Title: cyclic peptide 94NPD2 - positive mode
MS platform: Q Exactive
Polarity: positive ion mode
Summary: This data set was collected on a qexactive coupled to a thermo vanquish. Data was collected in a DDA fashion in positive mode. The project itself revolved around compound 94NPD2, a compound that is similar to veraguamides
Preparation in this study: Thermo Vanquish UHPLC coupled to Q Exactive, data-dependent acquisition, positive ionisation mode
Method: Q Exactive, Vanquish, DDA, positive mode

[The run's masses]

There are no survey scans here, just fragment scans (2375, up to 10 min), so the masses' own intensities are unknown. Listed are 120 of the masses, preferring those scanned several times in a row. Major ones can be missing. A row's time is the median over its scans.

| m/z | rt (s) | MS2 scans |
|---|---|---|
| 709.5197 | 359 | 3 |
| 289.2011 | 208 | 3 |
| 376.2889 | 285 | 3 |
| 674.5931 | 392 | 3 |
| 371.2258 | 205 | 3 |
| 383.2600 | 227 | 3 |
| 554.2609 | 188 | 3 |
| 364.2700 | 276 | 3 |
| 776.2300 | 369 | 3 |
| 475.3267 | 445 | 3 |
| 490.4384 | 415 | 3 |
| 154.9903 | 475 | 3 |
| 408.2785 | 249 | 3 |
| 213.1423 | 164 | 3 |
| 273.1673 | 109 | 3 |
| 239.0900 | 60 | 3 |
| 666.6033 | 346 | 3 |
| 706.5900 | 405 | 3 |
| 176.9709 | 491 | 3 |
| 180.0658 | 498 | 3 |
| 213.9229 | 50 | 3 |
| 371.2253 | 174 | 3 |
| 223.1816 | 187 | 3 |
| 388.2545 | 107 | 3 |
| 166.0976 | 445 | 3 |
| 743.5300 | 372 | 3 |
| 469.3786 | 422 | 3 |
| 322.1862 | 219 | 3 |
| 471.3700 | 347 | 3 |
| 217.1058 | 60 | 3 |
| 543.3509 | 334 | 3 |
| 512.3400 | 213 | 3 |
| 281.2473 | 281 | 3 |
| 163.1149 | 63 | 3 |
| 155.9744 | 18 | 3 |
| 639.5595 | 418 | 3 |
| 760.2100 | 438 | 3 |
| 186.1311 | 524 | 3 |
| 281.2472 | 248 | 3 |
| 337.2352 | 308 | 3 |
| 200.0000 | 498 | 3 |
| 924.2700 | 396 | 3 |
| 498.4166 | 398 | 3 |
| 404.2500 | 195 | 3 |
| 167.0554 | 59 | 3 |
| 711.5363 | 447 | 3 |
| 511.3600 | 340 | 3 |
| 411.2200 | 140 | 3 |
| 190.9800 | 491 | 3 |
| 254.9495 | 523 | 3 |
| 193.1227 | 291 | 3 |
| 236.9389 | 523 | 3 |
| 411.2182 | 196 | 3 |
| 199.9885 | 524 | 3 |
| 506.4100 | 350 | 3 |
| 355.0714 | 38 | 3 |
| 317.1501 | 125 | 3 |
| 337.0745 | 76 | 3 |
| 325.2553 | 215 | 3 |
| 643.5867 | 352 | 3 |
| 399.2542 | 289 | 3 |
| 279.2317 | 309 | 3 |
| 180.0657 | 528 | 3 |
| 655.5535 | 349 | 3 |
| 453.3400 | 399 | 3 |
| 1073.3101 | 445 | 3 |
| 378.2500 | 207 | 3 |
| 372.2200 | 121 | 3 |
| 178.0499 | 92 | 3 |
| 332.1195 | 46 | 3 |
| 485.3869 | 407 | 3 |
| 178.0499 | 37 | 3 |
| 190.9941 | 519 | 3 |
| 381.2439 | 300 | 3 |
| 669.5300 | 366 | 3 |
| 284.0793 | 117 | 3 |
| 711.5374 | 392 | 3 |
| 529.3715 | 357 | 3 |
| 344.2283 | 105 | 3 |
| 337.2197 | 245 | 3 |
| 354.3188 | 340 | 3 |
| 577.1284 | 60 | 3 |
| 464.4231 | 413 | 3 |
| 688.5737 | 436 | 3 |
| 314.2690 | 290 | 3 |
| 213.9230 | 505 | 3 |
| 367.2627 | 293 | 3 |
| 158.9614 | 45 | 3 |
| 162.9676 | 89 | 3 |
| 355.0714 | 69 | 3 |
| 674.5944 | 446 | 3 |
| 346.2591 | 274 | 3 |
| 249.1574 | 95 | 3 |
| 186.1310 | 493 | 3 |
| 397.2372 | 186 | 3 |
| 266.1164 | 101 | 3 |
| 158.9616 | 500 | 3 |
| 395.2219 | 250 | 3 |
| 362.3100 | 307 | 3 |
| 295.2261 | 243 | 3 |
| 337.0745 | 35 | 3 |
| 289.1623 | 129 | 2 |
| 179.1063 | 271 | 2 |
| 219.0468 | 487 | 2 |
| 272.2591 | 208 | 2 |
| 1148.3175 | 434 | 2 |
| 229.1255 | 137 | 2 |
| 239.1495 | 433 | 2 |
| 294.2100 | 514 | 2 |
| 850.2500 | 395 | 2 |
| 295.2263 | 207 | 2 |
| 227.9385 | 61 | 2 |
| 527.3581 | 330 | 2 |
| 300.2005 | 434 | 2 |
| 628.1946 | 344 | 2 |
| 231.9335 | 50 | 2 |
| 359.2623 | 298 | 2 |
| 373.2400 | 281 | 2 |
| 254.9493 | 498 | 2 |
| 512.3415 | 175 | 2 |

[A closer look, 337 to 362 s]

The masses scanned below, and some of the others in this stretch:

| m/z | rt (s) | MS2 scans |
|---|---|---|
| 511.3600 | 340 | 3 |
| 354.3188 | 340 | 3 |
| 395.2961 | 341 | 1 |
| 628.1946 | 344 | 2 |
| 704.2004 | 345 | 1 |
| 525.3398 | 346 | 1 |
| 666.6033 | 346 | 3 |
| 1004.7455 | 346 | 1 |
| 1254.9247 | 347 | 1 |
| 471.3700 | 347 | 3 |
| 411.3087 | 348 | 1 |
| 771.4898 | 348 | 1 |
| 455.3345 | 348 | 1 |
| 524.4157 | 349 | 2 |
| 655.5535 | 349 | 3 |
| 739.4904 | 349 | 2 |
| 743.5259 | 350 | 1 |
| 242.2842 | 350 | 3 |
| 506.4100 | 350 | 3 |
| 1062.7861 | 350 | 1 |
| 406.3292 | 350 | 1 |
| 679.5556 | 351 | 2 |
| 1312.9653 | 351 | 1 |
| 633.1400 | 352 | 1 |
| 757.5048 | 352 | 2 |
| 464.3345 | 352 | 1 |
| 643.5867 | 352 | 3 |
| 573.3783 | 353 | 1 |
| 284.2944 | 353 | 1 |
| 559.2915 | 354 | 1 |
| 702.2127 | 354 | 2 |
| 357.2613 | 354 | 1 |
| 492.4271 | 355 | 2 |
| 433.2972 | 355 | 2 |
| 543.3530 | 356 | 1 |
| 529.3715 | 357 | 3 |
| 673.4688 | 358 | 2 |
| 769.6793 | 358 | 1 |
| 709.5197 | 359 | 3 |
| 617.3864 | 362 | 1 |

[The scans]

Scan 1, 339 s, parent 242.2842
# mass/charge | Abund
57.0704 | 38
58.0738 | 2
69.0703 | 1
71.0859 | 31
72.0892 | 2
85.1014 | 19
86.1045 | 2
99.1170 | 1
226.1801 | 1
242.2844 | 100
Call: Composition C16H36N+; not identified further. Possibly formed in the source. Estimated probability 1.00.
Fragment ions:
242.2844 = precursor
85.1014 = C6H13+ (loss of C10H23N)
71.0859 = C5H11+ (loss of C11H25N)
57.0704 = C4H9+ (loss of C12H27N)

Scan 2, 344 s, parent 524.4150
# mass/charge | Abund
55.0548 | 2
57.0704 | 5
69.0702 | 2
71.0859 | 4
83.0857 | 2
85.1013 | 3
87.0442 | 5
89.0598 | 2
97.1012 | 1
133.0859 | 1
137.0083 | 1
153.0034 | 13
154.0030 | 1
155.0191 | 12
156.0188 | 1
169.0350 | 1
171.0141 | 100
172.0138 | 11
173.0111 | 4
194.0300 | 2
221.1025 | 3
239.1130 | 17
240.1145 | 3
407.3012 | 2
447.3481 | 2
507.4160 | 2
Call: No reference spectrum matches. No confident formula. Small ions: 87.0442 C4H7O2+, 57.0704 C4H9+.

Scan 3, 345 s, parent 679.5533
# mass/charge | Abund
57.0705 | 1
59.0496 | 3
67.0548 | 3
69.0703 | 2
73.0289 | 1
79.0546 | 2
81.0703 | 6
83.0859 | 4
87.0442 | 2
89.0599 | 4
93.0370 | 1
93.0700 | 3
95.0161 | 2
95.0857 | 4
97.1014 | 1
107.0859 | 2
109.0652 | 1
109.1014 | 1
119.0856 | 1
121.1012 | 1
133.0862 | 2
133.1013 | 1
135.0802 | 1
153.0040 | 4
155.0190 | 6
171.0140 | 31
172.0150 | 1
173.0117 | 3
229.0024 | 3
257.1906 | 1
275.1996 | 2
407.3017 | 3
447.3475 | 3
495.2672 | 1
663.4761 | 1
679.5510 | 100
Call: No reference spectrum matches. No confident formula. Small ions: 133.0862 C6H13O3+, 107.0859 C8H11+, 95.0857 C7H11+, 93.0700 C7H9+, 89.0599 C4H9O2+, 83.0859 C6H11+, 81.0703 C6H9+, 79.0546 C6H7+, 69.0703 C5H9+, 67.0548 C5H7+, 59.0496 C3H7O+.

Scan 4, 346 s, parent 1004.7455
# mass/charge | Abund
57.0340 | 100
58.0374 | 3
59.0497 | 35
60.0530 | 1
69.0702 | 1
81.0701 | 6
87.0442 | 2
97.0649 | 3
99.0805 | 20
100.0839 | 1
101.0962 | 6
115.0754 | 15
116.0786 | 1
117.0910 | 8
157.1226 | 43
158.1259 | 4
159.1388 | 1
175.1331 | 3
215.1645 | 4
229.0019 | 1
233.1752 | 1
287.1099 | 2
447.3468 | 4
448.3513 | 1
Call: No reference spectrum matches. No confident formula. Small ions: 81.0701 C6H9+, 59.0497 C3H7O+, 57.0340 C3H5O+.

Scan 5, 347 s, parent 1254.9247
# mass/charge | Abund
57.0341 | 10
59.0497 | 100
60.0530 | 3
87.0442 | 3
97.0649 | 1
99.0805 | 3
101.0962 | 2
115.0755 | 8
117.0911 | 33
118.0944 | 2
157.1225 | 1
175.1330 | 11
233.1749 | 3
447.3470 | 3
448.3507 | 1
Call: [M+NH4]+ of C63H128O22, probably CC(O)COC(C)COC(C)COC(C)COC(C)COC(C)COC(C)COC(C)COC(C)COC(C)COC(C)COC(C)COC(C)COC(C)COC(C)COC(C)COC(C)COC(C)COC(C)COC(C)COC(C)CO. Estimated probability 0.74.
Chance of each structure for C63H128O22 [M+NH4]+:
74% CC(O)COC(C)COC(C)COC(C)COC(C)COC(C)COC(C)COC(C)COC(C)COC(C)COC(C)COC(C)COC(C)COC(C)COC(C)COC(C)COC(C)COC(C)COC(C)COC(C)COC(C)CO
26% something else
Fragment ions:
175.1330 = C9H19O3+
117.0911 = C6H13O2+
115.0755 = C6H11O2+
59.0497 = C3H7O+
57.0341 = C3H5O+

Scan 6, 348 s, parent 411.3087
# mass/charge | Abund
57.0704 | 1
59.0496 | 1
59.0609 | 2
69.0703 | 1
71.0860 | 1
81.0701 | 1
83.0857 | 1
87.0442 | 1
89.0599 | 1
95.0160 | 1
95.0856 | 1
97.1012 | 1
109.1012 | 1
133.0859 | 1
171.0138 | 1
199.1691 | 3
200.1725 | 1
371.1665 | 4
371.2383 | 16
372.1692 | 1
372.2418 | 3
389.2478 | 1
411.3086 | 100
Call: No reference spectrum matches. No confident formula. Small ions: 95.0856 C7H11+, 87.0442 C4H7O2+, 59.0609 C2H7N2+, 57.0704 C4H9+.

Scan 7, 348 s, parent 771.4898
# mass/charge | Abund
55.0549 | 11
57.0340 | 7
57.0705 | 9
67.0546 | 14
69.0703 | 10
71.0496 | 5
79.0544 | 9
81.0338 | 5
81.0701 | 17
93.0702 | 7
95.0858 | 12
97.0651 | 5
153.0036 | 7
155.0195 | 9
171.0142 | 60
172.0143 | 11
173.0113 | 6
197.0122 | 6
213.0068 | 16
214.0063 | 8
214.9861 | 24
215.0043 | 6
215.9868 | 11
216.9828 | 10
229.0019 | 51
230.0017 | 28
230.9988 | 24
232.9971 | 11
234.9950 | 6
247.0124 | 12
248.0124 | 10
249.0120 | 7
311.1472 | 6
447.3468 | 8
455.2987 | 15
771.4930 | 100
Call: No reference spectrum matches. No confident formula. Small ions: 97.0651 C6H9O+, 95.0858 C7H11+, 93.0702 C7H9+, 81.0701 C6H9+, 81.0338 C5H5O+, 79.0544 C6H7+, 71.0496 C4H7O+, 69.0703 C5H9+, 67.0546 C5H7+, 57.0705 C4H9+, 57.0340 C3H5O+, 55.0549 C4H7+.

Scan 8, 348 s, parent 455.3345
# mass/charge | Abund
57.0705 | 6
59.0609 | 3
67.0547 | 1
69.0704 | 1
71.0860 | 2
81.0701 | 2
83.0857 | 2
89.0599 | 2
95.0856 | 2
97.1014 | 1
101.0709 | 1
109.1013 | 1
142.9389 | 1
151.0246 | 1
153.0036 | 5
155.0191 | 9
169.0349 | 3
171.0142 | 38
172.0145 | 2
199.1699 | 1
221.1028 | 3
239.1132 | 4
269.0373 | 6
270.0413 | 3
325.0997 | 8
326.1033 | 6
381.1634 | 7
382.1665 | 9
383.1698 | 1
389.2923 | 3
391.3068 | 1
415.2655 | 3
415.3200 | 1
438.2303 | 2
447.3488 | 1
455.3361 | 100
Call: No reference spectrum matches. No confident formula. Small ions: 95.0856 C7H11+, 89.0599 C4H9O2+, 81.0701 C6H9+, 59.0609 C2H7N2+, 57.0705 C4H9+.

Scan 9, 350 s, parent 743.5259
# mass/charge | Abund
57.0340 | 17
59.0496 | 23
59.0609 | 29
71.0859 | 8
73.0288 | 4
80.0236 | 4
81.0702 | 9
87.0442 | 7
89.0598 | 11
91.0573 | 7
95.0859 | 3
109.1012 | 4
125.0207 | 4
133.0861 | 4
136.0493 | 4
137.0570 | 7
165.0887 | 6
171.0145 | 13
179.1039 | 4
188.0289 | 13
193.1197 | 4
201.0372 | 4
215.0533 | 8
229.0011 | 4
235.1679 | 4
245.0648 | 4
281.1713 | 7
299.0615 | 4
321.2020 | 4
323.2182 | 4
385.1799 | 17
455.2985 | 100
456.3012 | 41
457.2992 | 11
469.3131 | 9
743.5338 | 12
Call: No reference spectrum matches. No confident formula. Small ions: 89.0598 C4H9O2+, 87.0442 C4H7O2+, 81.0702 C6H9+, 71.0859 C5H11+, 59.0609 C2H7N2+, 59.0496 C3H7O+, 57.0340 C3H5O+.

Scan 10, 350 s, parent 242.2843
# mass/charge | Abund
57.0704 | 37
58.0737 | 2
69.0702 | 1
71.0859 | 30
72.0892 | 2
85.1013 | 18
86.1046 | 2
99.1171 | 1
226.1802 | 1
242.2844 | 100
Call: Composition C16H36N+; not identified further. Estimated probability 1.00.
Fragment ions:
242.2844 = precursor
85.1013 = C6H13+ (loss of C10H23N)
71.0859 = C5H11+ (loss of C11H25N)
57.0704 = C4H9+ (loss of C12H27N)

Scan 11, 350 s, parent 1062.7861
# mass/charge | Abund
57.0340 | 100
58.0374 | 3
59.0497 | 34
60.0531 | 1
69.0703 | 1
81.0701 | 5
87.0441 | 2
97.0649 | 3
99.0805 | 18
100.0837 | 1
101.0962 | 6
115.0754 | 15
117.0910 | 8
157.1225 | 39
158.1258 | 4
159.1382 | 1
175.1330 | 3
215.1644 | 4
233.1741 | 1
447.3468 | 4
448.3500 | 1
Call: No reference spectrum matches. No confident formula. Small ions: 81.0701 C6H9+, 59.0497 C3H7O+, 57.0340 C3H5O+.

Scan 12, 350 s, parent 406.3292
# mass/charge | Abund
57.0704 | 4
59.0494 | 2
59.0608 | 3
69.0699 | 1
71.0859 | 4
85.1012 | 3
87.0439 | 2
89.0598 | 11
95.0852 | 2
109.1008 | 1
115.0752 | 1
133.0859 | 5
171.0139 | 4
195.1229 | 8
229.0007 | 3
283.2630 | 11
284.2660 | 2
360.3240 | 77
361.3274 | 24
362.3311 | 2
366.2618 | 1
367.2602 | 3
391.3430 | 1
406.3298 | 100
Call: C23H45NNaO3+; most likely C23H45NO3 as [M+Na]+. No structure assigned. This ion alone may not settle the call. Estimated probability 0.70.
Fragment ions:
406.3298 = precursor
360.3240 = C22H43NNaO+ (loss of CH2O2)
283.2630 = C18H35O2+ (loss of C5H10NNaO)
85.1012 = C6H13+
71.0859 = C5H11+
57.0704 = C4H9+

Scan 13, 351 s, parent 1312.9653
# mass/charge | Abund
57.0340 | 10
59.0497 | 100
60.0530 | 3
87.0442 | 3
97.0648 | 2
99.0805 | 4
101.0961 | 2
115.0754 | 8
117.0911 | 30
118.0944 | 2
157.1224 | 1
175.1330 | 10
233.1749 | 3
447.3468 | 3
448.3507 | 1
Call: Ion formula probably C66H138NO23+. Estimated probability 0.54.
Chance of each structure for C66H134O23 [M+NH4]+:
18% CC(O)COC(C)COC(C)COC(C)COC(C)COC(C)COC(C)COC(C)COC(C)COC(C)COC(C)COC(C)COC(C)COC(C)COC(C)COC(C)COC(C)COC(C)COC(C)COC(C)COC(C)COC(C)CO
82% something else
Fragment ions:
175.1330 = C9H19O3+
117.0911 = C6H13O2+
115.0754 = C6H11O2+
59.0497 = C3H7O+
57.0340 = C3H5O+

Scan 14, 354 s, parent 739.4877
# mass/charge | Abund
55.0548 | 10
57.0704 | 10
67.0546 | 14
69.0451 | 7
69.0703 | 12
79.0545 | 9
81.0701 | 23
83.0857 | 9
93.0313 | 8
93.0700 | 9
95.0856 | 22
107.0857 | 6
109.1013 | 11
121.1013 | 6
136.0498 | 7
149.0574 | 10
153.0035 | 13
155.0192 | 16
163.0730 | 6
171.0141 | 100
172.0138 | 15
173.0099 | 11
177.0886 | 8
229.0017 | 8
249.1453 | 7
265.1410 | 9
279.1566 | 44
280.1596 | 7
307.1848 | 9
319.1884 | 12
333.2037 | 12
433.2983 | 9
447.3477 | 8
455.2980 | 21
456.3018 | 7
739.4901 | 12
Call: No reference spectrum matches. No confident formula. Small ions: 121.1013 C9H13+, 109.1013 C8H13+, 107.0857 C8H11+, 95.0856 C7H11+, 93.0700 C7H9+, 83.0857 C6H11+, 81.0701 C6H9+, 79.0545 C6H7+, 69.0703 C5H9+, 69.0451 C3H5N2+, 67.0546 C5H7+, 57.0704 C4H9+, 55.0548 C4H7+.

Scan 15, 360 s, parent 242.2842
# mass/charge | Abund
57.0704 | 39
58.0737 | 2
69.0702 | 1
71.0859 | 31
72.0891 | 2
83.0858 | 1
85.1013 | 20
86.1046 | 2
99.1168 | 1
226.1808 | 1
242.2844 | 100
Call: Composition C16H36N+; not identified further. Estimated probability 1.00.
Fragment ions:
242.2844 = precursor
85.1013 = C6H13+ (loss of C10H23N)
71.0859 = C5H11+ (loss of C11H25N)
57.0704 = C4H9+ (loss of C12H27N)

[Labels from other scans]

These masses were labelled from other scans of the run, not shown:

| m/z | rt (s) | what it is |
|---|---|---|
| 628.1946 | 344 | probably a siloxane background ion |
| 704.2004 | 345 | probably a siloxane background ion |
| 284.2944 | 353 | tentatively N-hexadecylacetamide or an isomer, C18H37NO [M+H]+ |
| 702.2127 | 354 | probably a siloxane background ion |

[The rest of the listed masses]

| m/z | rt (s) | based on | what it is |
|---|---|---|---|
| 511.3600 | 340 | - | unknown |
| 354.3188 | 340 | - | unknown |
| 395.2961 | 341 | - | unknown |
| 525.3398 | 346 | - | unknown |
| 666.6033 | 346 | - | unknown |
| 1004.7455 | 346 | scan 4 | unknown |
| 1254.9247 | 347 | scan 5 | likely CC(O)COC(C)COC(C)COC(C)COC(C)COC(C)COC(C)COC(C)COC(C)COC(C)COC(C)COC(C)COC(C)COC(C)COC(C)COC(C)COC(C)COC(C)COC(C)COC(C)COC(C)CO, C63H128O22 [M+NH4]+, usually a lab contaminant |
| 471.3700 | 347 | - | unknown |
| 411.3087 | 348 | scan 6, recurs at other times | unknown (perhaps background, or a peak's tail) |
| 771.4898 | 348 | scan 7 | unknown |
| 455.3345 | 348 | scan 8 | unknown |
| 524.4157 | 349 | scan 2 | unknown |
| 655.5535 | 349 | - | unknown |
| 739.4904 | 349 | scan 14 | unknown |
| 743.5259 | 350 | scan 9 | unknown |
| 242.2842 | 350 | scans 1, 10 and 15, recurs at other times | C16H36N+ (perhaps background, or a peak's tail) |
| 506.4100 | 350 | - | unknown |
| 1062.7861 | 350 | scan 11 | unknown |
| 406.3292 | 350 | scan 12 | probably C23H45NO3 [M+Na]+ |
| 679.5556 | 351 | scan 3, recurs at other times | unknown (perhaps background, or a peak's tail) |
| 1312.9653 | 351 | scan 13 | tentatively C66H138NO23+ |
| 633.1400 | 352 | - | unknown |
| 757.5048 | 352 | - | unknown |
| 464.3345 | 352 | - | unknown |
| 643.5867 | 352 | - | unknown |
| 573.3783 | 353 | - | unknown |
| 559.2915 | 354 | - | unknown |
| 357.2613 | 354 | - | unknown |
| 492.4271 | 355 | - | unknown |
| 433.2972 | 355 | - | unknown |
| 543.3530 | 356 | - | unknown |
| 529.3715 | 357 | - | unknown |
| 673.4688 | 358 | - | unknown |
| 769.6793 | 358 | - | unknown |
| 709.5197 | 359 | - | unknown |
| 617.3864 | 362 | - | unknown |